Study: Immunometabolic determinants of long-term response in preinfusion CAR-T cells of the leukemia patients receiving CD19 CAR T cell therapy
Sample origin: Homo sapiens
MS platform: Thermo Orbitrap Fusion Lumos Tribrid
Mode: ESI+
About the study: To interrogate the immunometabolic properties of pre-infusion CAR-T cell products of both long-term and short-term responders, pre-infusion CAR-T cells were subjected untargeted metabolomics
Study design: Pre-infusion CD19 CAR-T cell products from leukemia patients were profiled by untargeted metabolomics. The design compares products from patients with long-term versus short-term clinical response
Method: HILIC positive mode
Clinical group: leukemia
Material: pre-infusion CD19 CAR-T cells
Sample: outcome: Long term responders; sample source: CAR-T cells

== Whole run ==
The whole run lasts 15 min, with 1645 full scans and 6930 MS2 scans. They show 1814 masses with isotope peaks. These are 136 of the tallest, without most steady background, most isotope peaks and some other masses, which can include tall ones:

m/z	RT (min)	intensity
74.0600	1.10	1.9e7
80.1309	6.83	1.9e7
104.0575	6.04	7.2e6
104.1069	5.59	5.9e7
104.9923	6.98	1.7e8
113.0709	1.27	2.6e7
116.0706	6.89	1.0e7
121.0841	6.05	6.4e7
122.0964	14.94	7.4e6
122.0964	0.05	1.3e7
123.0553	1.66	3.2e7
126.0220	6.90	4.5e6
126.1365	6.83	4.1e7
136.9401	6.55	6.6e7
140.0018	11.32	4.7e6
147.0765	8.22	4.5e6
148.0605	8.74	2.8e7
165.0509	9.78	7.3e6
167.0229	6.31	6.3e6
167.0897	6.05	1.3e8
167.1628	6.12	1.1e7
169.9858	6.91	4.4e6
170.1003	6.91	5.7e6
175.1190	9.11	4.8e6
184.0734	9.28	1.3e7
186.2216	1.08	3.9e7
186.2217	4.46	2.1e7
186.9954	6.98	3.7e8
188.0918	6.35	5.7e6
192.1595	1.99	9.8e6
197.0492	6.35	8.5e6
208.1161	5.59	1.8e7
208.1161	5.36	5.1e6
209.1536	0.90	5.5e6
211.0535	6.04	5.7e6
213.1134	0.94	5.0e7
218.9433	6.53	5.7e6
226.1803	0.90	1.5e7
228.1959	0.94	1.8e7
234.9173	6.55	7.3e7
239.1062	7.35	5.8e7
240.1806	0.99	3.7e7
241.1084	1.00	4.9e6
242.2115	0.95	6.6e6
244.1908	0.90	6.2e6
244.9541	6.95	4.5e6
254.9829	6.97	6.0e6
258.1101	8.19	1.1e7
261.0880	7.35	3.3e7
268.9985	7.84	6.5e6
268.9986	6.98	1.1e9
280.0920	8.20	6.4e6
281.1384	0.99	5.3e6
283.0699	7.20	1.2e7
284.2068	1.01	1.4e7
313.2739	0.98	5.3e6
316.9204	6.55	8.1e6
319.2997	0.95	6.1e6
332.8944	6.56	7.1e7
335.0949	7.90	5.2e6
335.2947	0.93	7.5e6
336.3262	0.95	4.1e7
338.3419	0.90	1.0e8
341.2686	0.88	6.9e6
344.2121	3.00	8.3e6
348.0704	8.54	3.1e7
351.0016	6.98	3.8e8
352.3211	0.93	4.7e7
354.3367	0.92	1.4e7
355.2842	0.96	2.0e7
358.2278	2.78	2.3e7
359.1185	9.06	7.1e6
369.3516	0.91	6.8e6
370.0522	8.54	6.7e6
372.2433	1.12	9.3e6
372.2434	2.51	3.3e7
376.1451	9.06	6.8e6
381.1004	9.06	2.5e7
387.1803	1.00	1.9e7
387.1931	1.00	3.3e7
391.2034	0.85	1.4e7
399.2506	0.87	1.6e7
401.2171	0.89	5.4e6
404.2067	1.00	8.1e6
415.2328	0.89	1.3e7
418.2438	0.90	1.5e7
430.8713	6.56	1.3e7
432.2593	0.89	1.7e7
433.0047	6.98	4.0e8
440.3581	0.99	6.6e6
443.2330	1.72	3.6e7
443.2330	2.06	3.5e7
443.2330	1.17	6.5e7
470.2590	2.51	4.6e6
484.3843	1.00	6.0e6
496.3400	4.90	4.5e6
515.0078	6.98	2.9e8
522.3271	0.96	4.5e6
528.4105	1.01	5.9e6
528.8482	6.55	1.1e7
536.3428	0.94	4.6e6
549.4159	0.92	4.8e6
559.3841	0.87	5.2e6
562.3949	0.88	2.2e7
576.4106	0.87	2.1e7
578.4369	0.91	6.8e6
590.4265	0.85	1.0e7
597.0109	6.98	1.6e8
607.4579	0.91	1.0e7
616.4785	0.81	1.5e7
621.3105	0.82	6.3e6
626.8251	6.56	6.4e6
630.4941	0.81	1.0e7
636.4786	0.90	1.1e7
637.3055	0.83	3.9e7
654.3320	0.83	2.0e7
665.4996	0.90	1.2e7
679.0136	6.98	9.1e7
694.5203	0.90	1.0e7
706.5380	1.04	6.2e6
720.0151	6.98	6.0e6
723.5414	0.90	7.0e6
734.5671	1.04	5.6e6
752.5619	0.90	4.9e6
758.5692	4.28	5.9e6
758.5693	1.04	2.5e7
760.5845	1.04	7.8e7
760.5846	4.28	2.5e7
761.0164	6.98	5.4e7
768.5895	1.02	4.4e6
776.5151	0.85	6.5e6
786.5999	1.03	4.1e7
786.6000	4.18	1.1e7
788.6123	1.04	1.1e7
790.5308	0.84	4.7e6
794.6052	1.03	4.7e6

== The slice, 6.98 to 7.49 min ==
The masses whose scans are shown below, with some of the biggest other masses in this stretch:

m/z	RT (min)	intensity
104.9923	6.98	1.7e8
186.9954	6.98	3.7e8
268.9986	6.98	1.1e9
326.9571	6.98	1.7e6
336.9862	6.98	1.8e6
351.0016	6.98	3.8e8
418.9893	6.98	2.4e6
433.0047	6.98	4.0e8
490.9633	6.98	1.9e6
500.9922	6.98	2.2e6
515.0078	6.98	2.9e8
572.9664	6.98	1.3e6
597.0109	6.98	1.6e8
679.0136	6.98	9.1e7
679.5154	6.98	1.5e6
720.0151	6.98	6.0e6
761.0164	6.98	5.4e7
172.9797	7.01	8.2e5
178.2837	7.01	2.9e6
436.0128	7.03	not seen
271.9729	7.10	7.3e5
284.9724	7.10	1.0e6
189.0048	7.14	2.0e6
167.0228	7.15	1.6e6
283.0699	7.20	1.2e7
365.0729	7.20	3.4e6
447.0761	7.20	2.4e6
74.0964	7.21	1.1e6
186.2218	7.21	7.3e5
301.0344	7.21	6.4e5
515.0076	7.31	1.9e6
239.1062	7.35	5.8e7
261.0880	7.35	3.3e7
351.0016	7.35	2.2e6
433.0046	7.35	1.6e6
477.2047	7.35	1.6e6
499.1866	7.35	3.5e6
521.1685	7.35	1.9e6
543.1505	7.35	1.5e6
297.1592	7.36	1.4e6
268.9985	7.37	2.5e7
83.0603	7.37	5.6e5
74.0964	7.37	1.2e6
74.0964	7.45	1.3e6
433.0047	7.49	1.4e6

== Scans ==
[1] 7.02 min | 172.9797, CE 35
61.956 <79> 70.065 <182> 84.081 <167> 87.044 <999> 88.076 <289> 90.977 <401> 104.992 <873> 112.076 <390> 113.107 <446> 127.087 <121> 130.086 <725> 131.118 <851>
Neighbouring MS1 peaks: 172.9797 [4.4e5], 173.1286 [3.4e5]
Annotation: Formula: undetermined. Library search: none.

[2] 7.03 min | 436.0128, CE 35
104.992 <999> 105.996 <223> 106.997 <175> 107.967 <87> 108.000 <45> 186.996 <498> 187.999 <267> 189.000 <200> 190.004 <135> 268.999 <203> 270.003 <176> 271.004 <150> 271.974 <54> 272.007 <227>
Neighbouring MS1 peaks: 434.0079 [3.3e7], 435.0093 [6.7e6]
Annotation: Formula candidates: C13H16N3O8P2S+, score 0.13. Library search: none.

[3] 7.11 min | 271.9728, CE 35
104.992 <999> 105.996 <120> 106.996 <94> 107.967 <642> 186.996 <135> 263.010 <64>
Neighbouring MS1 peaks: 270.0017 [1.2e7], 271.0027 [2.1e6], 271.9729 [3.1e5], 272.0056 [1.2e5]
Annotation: Probably not a sample metabolite as such: salt cluster ion, C4H6NO7Na4+. Estimated probability 0.97.

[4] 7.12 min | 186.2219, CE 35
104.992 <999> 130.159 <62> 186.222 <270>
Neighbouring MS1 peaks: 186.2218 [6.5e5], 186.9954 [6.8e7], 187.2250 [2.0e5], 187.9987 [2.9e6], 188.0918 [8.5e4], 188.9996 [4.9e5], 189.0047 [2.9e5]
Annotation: Best ion formula, uncertain: C12H28N+. Some main peaks are unassigned, so the spectrum may be mixed.

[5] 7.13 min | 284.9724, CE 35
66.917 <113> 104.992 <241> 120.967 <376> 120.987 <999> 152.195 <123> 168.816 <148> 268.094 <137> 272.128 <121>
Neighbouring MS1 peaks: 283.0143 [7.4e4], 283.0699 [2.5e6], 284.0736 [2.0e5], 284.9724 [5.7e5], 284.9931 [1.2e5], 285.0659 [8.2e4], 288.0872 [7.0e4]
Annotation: Reads as inorganic or metal-containing ion. Estimated probability 0.80.

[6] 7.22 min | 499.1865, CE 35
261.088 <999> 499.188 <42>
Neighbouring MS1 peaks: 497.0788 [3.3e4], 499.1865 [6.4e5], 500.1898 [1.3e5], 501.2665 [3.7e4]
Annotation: Best ion formula, uncertain: C16H36N4NaO8S2+. Estimated probability 0.84.

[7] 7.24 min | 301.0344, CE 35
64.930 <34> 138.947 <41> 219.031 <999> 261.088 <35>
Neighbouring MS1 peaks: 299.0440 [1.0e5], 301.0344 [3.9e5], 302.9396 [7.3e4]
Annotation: Formula candidates: C13H9ClF3N2O+, score 0.10. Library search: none.

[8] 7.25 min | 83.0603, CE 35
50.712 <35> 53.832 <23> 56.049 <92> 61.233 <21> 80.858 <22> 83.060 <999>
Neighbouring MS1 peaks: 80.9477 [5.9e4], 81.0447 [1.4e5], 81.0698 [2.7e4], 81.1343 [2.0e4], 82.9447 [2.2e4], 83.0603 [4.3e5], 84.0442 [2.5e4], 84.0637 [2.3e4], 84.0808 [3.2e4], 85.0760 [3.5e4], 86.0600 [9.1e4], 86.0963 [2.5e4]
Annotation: Ion formula C4H7N2+; adduct and structure open. A better scan would help confirm this.

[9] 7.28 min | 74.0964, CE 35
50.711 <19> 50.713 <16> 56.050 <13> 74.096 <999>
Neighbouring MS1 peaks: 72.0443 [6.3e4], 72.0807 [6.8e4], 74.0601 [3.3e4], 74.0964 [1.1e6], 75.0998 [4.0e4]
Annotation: Ion formula C4H12N+; adduct and structure open. A better scan would help confirm this.

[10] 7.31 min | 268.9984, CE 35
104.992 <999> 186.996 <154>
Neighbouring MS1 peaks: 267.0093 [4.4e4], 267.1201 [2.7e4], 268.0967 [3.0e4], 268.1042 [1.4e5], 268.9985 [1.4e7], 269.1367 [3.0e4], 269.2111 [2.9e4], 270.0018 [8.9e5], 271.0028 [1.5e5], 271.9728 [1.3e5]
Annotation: Probably not a sample metabolite as such: salt cluster ion, C6H9O6Na4+. Estimated probability 0.97.

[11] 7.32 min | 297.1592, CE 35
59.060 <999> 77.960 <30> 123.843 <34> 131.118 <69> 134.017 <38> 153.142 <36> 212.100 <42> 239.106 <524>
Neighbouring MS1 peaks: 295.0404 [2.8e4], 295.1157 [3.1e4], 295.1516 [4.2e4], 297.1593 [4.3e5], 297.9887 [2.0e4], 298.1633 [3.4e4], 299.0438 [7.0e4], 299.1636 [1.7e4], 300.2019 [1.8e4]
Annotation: Formula candidates: C18H21N2O2+, score 0.63. Top candidate: [M+H]+ of C18H20N2O2. Assuming C18H21N2O2+: fragments: 239.106 C16H15O2+, 131.118 C6H15N2O+, 59.060 C2H7N2+. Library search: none.

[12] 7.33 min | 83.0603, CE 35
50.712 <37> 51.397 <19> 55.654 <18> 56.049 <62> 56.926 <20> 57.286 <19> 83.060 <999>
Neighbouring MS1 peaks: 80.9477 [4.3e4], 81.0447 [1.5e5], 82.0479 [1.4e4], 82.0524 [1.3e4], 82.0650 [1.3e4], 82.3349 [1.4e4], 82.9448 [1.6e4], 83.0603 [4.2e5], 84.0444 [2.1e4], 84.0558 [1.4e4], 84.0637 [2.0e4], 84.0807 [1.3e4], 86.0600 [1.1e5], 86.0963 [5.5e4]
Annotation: Ion formula C4H7N2+; adduct and structure open. A better scan would help confirm this.

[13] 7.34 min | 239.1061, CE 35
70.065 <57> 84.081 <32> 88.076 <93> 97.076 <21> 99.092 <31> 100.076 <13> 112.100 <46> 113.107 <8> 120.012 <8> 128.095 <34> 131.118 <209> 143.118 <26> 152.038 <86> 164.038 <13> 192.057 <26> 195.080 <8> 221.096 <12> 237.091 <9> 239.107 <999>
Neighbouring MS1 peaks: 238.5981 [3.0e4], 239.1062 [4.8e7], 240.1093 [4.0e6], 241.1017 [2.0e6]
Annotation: C8H18N2O4S, seen as [M+H]+. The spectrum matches 4-(2-Hydroxyethyl)-1-piperazineethanesulfonic acid, C1CN(CCS(=O)(=O)O)CCN1CCO (MSI level 2). Class: Diazinanes.
Annotated peaks: 70.065: C4H8N+; 84.081: C5H10N+; 88.076: C4H10NO+; 97.076: C5H9N2+; 99.092: C5H11N2+; 100.076: C5H10NO+; 131.118: C6H15N2O+ (*N1CCN(CCO)CC1); 143.118: C7H15N2O+ (*CN1CCN(CCO)CC1); 152.038: C4H10NO3S+; 164.038: C5H10NO3S+; 195.080: C6H15N2O3S+; 221.096: C8H17N2O3S+; 239.107: precursor

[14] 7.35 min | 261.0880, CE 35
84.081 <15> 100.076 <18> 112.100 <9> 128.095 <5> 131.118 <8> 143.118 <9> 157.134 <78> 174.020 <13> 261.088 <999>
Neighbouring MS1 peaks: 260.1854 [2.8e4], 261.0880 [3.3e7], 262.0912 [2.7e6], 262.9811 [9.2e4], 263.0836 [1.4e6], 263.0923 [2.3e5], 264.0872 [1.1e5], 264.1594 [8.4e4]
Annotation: Comes out with scan 13, and the two masses fit one molecule, C8H18N2O4S, as [M+H]+ there and [M+Na]+ here. [M+Na]+ of C8H18N2O4S, probably 4-(2-Hydroxyethyl)-1-piperazineethanesulfonic acid, O=S(=O)(O)CCN1CCN(CCO)CC1. Estimated probability 0.88. Likely class: Diazinanes.
Possible structures for C8H18N2O4S [M+Na]+ (probability): 4-(2-Hydroxyethyl)-1-piperazineethanesulfonic acid, O=S(=O)(O)CCN1CCN(CCO)CC1: 0.88; none of these: 0.12
Annotated peaks: 84.081: C5H10N+; 100.076: C5H10NO+; 131.118: C6H15N2O+ (*N1CCN(CCO)CC1); 143.118: C7H15N2O+ (*CN1CCN(CCO)CC1); 157.134: C8H17N2O+ (*CCN1CCN(CCO)CC1); 174.020: C4H9NNaO3S+; 261.088: precursor

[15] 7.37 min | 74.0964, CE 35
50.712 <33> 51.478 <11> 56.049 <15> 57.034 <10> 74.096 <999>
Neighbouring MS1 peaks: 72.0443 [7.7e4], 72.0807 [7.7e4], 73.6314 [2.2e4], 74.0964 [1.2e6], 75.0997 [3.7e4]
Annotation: Ion formula C4H12N+; adduct and structure open. May be an in-source fragment.

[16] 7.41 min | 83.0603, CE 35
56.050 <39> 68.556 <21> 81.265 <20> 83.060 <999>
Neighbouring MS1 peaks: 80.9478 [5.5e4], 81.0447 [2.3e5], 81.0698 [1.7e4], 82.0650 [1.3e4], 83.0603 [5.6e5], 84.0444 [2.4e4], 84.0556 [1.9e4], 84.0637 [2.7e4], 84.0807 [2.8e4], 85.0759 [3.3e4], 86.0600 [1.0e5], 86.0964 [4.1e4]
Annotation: Ion formula C4H7N2+; adduct and structure open. A better scan would help confirm this.

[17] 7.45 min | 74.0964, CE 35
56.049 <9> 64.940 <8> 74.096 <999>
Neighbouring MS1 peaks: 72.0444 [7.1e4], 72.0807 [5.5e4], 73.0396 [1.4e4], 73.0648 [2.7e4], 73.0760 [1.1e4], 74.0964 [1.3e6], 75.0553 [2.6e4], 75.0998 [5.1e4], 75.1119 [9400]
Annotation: Ion formula C4H12N+; adduct and structure open. A better scan would help confirm this.

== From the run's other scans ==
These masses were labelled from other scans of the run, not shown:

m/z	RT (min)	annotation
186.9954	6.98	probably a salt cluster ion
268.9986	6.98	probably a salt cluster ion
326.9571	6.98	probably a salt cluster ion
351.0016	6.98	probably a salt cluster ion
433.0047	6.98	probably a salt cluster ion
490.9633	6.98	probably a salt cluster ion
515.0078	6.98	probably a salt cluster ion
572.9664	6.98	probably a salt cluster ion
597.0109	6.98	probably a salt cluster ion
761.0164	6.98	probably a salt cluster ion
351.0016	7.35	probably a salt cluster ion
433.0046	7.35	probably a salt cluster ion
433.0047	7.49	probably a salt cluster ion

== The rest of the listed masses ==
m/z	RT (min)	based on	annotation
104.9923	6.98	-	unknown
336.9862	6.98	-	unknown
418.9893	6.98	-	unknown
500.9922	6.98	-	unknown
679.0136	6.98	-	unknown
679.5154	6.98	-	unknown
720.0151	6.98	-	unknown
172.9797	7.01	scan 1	unknown
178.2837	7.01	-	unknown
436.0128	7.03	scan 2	unknown
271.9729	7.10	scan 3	probably a salt cluster ion
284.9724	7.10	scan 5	probably an inorganic or metal-containing ion
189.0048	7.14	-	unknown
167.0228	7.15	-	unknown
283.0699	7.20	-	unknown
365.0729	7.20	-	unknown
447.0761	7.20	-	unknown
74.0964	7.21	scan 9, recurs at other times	probably C4H12N+ (perhaps background, or a peak's tail)
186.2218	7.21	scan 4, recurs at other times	tentatively C12H28N+ (the spectrum may be mixed) (perhaps background, or a peak's tail)
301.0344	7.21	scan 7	unknown
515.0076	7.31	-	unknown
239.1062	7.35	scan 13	putatively 4-(2-Hydroxyethyl)-1-piperazineethanesulfonic acid, C8H18N2O4S [M+H]+, usually a lab contaminant
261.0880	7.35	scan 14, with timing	probably [M+Na]+ of the molecule that gives 239.1062 (C8H18N2O4S), usually a lab contaminant
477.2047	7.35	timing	probably [2M+H]+ of the molecule that gives 239.1062 (C8H18N2O4S), usually a lab contaminant
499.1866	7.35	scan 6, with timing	probably [2M+Na]+ of the molecule that gives 239.1062 (C8H18N2O4S), usually a lab contaminant
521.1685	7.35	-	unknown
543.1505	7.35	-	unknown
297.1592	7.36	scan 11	unknown
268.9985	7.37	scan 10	probably a salt cluster ion
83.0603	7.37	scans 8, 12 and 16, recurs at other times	probably C4H7N2+ (perhaps background, or a peak's tail)
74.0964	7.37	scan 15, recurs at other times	probably C4H12N+ (perhaps background, or a peak's tail)
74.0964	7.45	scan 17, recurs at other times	probably C4H12N+ (perhaps background, or a peak's tail)

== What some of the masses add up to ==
- At 7.35 min, 4 masses probably come from one molecule, putatively 4-(2-Hydroxyethyl)-1-piperazineethanesulfonic acid (C8H18N2O4S), usually a lab contaminant: 239.1062 [M+H]+, 261.0880 [M+Na]+, 477.2047 [2M+H]+ and 499.1866 [2M+Na]+.